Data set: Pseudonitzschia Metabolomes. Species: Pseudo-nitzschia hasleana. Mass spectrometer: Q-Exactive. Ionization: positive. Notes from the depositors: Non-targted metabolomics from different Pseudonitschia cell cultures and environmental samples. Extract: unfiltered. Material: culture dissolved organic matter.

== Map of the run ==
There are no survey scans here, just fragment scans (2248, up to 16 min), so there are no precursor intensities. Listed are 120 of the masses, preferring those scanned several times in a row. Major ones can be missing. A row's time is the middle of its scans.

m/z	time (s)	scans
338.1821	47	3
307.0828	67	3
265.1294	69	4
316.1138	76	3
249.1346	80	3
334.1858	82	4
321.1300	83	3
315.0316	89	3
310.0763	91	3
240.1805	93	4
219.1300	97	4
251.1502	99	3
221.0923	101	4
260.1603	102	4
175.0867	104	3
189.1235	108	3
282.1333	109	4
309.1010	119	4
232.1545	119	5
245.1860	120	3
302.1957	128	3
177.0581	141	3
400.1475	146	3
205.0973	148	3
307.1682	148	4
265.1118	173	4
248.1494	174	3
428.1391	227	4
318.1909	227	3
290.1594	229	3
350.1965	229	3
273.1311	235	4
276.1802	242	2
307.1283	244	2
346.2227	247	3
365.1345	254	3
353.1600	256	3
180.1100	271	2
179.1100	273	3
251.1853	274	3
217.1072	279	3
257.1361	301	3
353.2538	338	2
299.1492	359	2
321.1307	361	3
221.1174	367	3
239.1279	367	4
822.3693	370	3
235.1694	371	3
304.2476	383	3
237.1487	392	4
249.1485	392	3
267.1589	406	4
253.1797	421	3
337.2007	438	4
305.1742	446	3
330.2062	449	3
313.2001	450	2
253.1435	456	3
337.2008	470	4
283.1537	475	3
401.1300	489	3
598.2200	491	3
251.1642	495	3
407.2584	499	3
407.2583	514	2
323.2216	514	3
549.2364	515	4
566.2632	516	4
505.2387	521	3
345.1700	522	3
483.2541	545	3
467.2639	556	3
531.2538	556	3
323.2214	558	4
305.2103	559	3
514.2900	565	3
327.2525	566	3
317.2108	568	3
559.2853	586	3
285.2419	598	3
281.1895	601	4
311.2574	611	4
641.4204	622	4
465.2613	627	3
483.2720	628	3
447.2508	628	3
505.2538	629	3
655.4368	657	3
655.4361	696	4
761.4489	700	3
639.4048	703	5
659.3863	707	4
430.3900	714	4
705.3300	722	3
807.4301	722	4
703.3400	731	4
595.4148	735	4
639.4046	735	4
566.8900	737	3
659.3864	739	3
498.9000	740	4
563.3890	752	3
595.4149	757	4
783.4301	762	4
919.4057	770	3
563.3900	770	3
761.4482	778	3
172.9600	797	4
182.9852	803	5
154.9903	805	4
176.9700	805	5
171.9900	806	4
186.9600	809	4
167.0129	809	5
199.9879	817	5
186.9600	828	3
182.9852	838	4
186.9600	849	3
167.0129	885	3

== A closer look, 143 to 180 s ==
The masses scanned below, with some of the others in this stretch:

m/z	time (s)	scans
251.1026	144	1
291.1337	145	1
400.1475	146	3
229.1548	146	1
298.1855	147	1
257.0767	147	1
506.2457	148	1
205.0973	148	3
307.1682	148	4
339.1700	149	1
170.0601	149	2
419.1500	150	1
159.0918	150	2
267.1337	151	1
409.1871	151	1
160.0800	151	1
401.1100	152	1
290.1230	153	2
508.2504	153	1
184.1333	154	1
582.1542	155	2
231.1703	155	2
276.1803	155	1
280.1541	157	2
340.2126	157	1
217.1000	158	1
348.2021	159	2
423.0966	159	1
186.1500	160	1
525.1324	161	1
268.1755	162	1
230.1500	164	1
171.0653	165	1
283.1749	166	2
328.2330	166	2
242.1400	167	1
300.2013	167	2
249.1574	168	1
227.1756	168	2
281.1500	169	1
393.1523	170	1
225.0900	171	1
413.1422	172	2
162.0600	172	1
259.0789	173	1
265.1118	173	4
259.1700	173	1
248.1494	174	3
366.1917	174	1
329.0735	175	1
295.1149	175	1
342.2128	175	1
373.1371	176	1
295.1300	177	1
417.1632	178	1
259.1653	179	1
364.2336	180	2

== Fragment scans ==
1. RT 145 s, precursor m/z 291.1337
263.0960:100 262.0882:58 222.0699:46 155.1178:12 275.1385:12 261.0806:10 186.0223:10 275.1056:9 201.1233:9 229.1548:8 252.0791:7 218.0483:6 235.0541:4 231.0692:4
Best ion formula, uncertain: C15H19N2O4+. This scan alone may not settle the call. Some main peaks are unassigned, so the spectrum may be mixed.

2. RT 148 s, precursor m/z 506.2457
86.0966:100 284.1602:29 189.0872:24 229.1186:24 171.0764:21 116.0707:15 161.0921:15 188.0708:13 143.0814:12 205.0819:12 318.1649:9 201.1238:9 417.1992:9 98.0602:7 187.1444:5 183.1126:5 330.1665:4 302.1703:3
Low-mass fragments fit 171.0764 C7H11N2O3+, 161.0921 C6H13N2O3+, 143.0814 C6H11N2O2+, 116.0707 C5H10NO2+, 98.0602 C5H8NO+, 86.0966 C5H12N+. Possible markers: 86.0966 (leucine or isoleucine immonium). Ranked ion formulas (unconfirmed): C20H36N5O10+ 0.20.

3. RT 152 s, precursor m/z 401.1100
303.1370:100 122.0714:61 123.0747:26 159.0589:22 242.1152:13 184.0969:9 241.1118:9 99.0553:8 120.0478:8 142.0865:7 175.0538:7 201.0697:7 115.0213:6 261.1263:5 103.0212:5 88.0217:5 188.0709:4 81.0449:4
Low-mass fragments fit 142.0865 C7H12NO2+, 122.0714 C6H8N3+, 99.0553 C4H7N2O+. Ranked ion formulas (unconfirmed): C19H21N4O2S2+ 0.36.

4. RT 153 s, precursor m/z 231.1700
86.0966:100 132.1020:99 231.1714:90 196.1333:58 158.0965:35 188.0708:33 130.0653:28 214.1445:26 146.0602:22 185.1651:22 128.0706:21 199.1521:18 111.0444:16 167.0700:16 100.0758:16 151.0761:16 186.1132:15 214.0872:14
Likely formula C11H22N2O3 ([M+H]+, ion C11H23N2O3+). Class: Carboxylic acids and derivatives.
Peak formulas, by exact mass: 86.0966 = C5H12N+; 100.0758 = C5H10NO+; 111.0444 = C6H7O2+; 128.0706 = C6H10NO2+; 132.1020 = C6H14NO2+; 185.1651 = C10H21N2O+; 186.1132 = C9H16NO3+; 196.1333 = C11H18NO2+; 214.1445 = C11H20NO3+; 231.1714 = C11H23N2O3+ precursor
Chance of each structure for C11H22N2O3 [M+H]+: 2-(5-aminopentanoylamino)-4-methylpentanoic acid, CC(C)CC(NC(=O)CCCCN)C(=O)O: 0.37; Valylleucine, CC(C)CC(NC(=O)C(N)C(C)C)C(=O)O: 0.06; 2-(4-aminopentanoylamino)-4-methylpentanoic acid, CC(C)CC(NC(=O)CCC(C)N)C(=O)O: 0.03; none of these: 0.54

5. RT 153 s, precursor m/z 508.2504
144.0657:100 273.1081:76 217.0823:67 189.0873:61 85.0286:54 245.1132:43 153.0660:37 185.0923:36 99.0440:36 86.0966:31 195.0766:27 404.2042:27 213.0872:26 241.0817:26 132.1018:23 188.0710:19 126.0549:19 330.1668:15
Low-mass fragments fit 153.0660 C7H9N2O2+, 144.0657 C6H10NO3+, 132.1018 C6H14NO2+, 126.0549 C6H8NO2+, 99.0440 C5H7O2+, 86.0966 C5H12N+, 85.0286 C4H5O2+. Possible markers: 86.0966 (leucine or isoleucine immonium).

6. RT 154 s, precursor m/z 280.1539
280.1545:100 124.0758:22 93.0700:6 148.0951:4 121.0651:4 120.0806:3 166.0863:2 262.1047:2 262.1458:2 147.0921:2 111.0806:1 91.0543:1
Best ion formula, uncertain: C15H22NO4+.
Peak formulas, by exact mass: 93.0700 = C7H9+; 111.0806 = C7H11O+; 120.0806 = C8H10N+; 121.0651 = C8H9O+; 124.0758 = C7H10NO+; 166.0863 = C9H12NO2+; 280.1545 = C15H22NO4+ precursor

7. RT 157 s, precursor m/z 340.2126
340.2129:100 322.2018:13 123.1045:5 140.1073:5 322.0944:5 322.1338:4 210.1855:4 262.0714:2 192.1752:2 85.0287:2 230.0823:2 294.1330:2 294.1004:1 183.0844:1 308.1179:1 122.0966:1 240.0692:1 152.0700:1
Best ion formula, uncertain: C18H30NO5+. This scan alone may not settle the call.
Peak formulas, by exact mass: 85.0287 = C4H5O2+; 122.0966 = C8H12N+; 140.1073 = C8H14NO+; 152.0700 = C8H10NO2+; 192.1752 = C13H22N+; 210.1855 = C13H24NO+; 322.2018 = C18H28NO4+; 340.2129 = C18H30NO5+ precursor

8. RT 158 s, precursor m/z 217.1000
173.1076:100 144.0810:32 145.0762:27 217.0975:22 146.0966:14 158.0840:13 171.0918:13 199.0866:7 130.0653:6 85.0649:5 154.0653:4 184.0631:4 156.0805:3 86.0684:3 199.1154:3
Low-mass fragments fit 85.0649 C5H9O+.

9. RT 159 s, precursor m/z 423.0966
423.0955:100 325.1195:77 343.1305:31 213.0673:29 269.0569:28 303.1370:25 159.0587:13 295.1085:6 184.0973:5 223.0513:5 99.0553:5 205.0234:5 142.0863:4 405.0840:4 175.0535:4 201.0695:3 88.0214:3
Likely S-acetylphosphopantotheine, CC(=O)SCCNC(=O)CCNC(=O)C(O)C(C)(C)COP(=O)(O)O (C13H25N2O8PS, [M+Na]+). Class: Carboxylic acids and derivatives.
Peak formulas, by exact mass: 99.0553 = C4H7N2O+; 142.0863 = C7H12NO2+; 159.0587 = C6H11N2OS+; 175.0535 = C6H11N2O2S+; 184.0973 = C9H14NO3+; 295.1085 = C12H20N2NaO3S+; 325.1195 = C13H22N2NaO4S+; 343.1305 = C13H24N2NaO5S+; 423.0955 = C13H25N2NaO8PS+ precursor
Chance of each structure for C13H25N2O8PS [M+Na]+: S-acetylphosphopantotheine, CC(=O)SCCNC(=O)CCNC(=O)C(O)C(C)(C)COP(=O)(O)O: 0.74; none of these: 0.26

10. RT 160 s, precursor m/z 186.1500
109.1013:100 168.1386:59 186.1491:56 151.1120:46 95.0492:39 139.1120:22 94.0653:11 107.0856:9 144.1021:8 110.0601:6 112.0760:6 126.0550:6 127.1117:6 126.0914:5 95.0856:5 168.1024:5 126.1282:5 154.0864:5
Losses from the precursor: H2O to 168.1386, H2O + NH3 to 151.1120. Low-mass fragments fit 168.1386 C10H18NO+, 144.1021 C7H14NO2+, 139.1120 C9H15O+, 127.1117 C8H15O+, 126.0914 C7H12NO+, 112.0760 C6H10NO+, 109.1013 C8H13+, 95.0856 C7H11+.

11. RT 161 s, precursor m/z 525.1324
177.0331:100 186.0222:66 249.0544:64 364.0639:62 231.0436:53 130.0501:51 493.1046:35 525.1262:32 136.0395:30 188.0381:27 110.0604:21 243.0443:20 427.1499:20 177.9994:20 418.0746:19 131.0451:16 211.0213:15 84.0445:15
Low-mass fragments fit 130.0501 C5H8NO3+, 110.0604 C6H8NO+, 84.0445 C4H6NO+. Possible markers: 84.0445 (glutamate or glutamine fragment). Ranked ion formulas (unconfirmed): C26H25N2O8S+ 0.23.

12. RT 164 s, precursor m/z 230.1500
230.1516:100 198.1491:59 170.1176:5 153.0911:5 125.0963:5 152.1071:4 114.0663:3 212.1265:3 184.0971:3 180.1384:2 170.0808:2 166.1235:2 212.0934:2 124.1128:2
Low-mass fragments fit 170.1176 C9H16NO2+, 152.1071 C9H14NO+, 125.0963 C8H13O+.

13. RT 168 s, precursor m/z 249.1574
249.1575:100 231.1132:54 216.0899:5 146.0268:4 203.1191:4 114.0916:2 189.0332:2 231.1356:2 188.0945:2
Ion formula C12H22N2NaO2+; adduct and structure open. This ion alone may not settle the call.

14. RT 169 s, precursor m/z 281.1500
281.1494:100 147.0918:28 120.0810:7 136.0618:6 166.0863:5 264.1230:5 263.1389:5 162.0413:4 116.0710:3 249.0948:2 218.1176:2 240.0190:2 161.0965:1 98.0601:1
Best ion formula, uncertain: C14H21N2O4+. This scan alone may not settle the call.
Peak formulas, by exact mass: 116.0710 = C5H10NO2+; 120.0810 = C8H10N+; 147.0918 = C9H11N2+; 161.0965 = C11H13O+; 166.0863 = C9H12NO2+; 218.1176 = C13H16NO2+; 263.1389 = C14H19N2O3+; 264.1230 = C14H18NO4+; 281.1494 = C14H21N2O4+ precursor

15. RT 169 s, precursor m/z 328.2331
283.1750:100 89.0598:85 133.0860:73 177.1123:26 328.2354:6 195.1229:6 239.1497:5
Tentatively CCOCCOCCOCCOCCOCCOCCO (C14H30O7, [M+NH4]+). Class: Organooxygen compounds.
Peak formulas, by exact mass: 89.0598 = C4H9O2+; 133.0860 = C6H13O3+; 177.1123 = C8H17O4+; 195.1229 = C8H19O5+; 239.1497 = C10H23O6+; 283.1750 = C12H27O7+; 328.2354 = C14H34NO7+ precursor
Chance of each structure for C14H30O7 [M+NH4]+: CCOCCOCCOCCOCCOCCOCCO: 0.63; none of these: 0.37

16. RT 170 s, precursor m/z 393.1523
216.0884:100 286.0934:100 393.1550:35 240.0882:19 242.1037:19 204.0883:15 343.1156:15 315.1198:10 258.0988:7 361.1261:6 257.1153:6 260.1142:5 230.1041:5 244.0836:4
Best ion formula, uncertain: C16H21N6O6+.
Peak formulas, by exact mass: 204.0883 = C9H10N5O+; 216.0884 = C10H10N5O+; 230.1041 = C11H12N5O+; 240.0882 = C12H10N5O+; 242.1037 = C12H12N5O+; 244.0836 = C11H10N5O2+; 257.1153 = C12H13N6O+; 258.0988 = C12H12N5O2+; 260.1142 = C12H14N5O2+; 286.0934 = C13H12N5O3+; 315.1198 = C14H15N6O3+; 343.1156 = C15H15N6O4+; 361.1261 = C15H17N6O5+; 393.1550 = C16H21N6O6+ precursor
Chance of each structure for C16H20N6O6 [M+H]+: COC(=O)NC(C(=O)OC)C(O)Cc1c(C)nc2n(C)c3nc[nH]c3c(=O)n12: 0.25; COC(Cc1c(C)nc2n(C)c3nc[nH]c3c(=O)n12)C(NC(=O)CO)C(=O)O (in silico): 0.03; none of these: 0.72

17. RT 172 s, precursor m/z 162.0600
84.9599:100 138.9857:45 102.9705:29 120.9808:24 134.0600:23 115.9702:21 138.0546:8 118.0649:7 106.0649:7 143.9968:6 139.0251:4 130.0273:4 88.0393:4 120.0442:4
No confident match or formula.

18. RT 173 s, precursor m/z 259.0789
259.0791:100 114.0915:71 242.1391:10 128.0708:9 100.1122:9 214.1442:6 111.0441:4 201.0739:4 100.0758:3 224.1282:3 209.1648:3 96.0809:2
Best ion formula, uncertain: C9H16NaO7+. This ion alone may not settle the call.

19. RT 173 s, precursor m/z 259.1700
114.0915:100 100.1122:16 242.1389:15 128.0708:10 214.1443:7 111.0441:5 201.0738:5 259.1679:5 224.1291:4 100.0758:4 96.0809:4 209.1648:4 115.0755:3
Low-mass fragments fit 111.0441 C6H7O2+, 100.1122 C6H14N+.

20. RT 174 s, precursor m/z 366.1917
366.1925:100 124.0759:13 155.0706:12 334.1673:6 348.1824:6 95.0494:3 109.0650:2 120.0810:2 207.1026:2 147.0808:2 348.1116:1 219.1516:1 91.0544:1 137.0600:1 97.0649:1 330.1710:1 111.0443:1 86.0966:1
Best ion formula, uncertain: C19H28NO6+.
Peak formulas, by exact mass: 86.0966 = C5H12N+; 91.0544 = C7H7+; 95.0494 = C6H7O+; 97.0649 = C6H9O+; 109.0650 = C7H9O+; 111.0443 = C6H7O2+; 120.0810 = C8H10N+; 124.0759 = C7H10NO+; 137.0600 = C8H9O2+; 147.0808 = C10H11O+; 155.0706 = C8H11O3+; 207.1026 = C12H15O3+; 330.1710 = C19H24NO4+; 366.1925 = C19H28NO6+ precursor

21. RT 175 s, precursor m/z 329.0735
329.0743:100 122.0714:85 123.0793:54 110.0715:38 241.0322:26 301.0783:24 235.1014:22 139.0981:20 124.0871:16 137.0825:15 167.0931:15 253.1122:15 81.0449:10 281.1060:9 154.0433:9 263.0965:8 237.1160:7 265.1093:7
Losses from the precursor: CO to 301.0783. Low-mass fragments fit 167.0931 C7H11N4O+, 139.0981 C6H11N4+, 137.0825 C6H9N4+, 124.0871 C6H10N3+, 122.0714 C6H8N3+, 110.0715 C5H8N3+, 81.0449 C4H5N2+. Possible markers: 110.0715 (histidine immonium). Ranked ion formulas (unconfirmed): C12H17N4O3S2+ 0.32.

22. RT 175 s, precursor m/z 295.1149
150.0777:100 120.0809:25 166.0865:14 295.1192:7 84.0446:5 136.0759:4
Likely formula C11H14N6O4 ([M+H]+, ion C11H15N6O4+). This scan alone may not settle the call.
Peak formulas, by exact mass: 84.0446 = C4H6NO+; 120.0809 = C8H10N+; 150.0777 = C6H8N5+
Chance of each structure for C11H14N6O4 [M+H]+: COC(=O)C(NC(=O)Nc1ncnc2nc[nH]c12)C(C)O (in silico): 0.17; none of these: 0.83

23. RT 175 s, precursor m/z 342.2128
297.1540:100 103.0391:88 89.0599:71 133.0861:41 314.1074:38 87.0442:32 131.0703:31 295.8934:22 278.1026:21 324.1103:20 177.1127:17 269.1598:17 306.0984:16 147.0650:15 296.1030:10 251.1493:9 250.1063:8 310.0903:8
Tentatively CCOC(=O)COCCOCCOCCOCCOCCO or a related isomer (C14H28O8, [M+NH4]+).
Peak formulas, by exact mass: 87.0442 = C4H7O2+; 89.0599 = C4H9O2+; 103.0391 = C4H7O3+; 131.0703 = C6H11O3+; 133.0861 = C6H13O3+; 147.0650 = C6H11O4+; 177.1127 = C8H17O4+; 251.1493 = C11H23O6+; 269.1598 = C11H25O7+; 297.1540 = C12H25O8+
Chance of each structure for C14H28O8 [M+NH4]+: CCOC(=O)COCCOCCOCCOCCOCCO: 0.42; none of these: 0.58

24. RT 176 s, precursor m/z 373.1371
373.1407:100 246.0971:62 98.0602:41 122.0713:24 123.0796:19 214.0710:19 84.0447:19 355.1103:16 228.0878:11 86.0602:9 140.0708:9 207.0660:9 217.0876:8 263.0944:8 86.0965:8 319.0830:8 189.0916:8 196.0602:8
Low-mass fragments fit 140.0708 C7H10NO2+, 122.0713 C6H8N3+, 98.0602 C5H8NO+, 86.0965 C5H12N+, 86.0602 C4H8NO+, 84.0447 C4H6NO+. Possible markers: 84.0447 (glutamate or glutamine fragment).

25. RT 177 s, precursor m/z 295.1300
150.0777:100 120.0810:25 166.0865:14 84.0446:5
Likely Glutamylphenylalanine, NC(CCC(=O)NC(Cc1ccccc1)C(=O)O)C(=O)O (C14H18N2O5, [M+H]+).

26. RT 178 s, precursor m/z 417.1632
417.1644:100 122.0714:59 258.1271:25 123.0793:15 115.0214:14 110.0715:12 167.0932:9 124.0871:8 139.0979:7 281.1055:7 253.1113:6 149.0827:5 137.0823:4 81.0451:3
Low-mass fragments fit 167.0932 C7H11N4O+, 149.0827 C7H9N4+, 139.0979 C6H11N4+, 137.0823 C6H9N4+, 124.0871 C6H10N3+, 122.0714 C6H8N3+, 110.0715 C5H8N3+, 81.0451 C4H5N2+. Possible markers: 110.0715 (histidine immonium).

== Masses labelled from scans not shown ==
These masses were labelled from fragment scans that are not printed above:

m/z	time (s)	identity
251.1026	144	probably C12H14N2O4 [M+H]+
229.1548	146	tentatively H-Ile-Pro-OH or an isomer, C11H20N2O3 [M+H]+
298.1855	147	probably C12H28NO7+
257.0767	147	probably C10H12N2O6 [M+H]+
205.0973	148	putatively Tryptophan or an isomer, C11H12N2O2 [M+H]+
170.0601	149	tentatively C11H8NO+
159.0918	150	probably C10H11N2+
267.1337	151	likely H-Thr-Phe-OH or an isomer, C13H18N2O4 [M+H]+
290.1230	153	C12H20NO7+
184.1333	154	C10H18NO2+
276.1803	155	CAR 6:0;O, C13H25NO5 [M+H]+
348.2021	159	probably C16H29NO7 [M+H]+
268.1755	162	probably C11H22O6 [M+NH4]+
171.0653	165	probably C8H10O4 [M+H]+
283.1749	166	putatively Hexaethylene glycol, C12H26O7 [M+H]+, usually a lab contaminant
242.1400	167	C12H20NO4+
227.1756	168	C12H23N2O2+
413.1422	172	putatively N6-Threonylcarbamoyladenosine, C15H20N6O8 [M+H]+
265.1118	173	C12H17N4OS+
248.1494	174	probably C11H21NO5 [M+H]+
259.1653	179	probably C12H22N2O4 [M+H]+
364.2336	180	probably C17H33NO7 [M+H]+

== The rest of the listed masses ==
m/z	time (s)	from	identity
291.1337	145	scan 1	tentatively C15H19N2O4+ (the spectrum may be mixed)
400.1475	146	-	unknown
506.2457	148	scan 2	unknown
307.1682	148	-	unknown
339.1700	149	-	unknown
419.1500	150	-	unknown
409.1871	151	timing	probably [2M+H]+ of the molecule that gives 205.0973 (putatively Tryptophan or an isomer)
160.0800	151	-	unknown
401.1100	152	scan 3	unknown
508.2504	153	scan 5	unknown
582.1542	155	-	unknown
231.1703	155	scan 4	probably C11H22N2O3 [M+H]+
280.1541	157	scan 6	tentatively C15H22NO4+
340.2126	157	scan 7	tentatively C18H30NO5+
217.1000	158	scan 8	unknown
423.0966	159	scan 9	likely S-acetylphosphopantotheine, C13H25N2O8PS [M+Na]+
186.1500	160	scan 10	unknown
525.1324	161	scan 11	unknown
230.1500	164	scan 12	unknown
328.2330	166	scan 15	tentatively CCOCCOCCOCCOCCOCCOCCO, C14H30O7 [M+NH4]+, usually a lab contaminant
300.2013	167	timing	probably [M+NH4]+ of the molecule that gives 283.1749 (putatively Hexaethylene glycol), usually a lab contaminant
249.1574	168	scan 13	probably C12H22N2NaO2+
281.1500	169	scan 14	tentatively C14H21N2O4+
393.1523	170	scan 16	tentatively C16H21N6O6+
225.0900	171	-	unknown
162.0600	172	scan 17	unknown
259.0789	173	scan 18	tentatively C9H16NaO7+
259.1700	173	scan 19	unknown
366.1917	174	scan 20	tentatively C19H28NO6+
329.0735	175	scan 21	unknown
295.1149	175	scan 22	probably C11H14N6O4 [M+H]+
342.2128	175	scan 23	tentatively CCOC(=O)COCCOCCOCCOCCOCCO or an isomer, C14H28O8 [M+NH4]+, usually a lab contaminant
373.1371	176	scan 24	unknown
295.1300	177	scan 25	likely Glutamylphenylalanine, C14H18N2O5 [M+H]+
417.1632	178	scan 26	unknown

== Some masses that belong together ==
- At 148 s, 2 masses probably come from one molecule, putatively Tryptophan or an isomer (C11H12N2O2): 205.0973 [M+H]+ and 409.1871 [2M+H]+.
- At 166 s, 2 masses probably come from one molecule, putatively Hexaethylene glycol (C12H26O7), usually a lab contaminant: 283.1749 [M+H]+ and 300.2013 [M+NH4]+.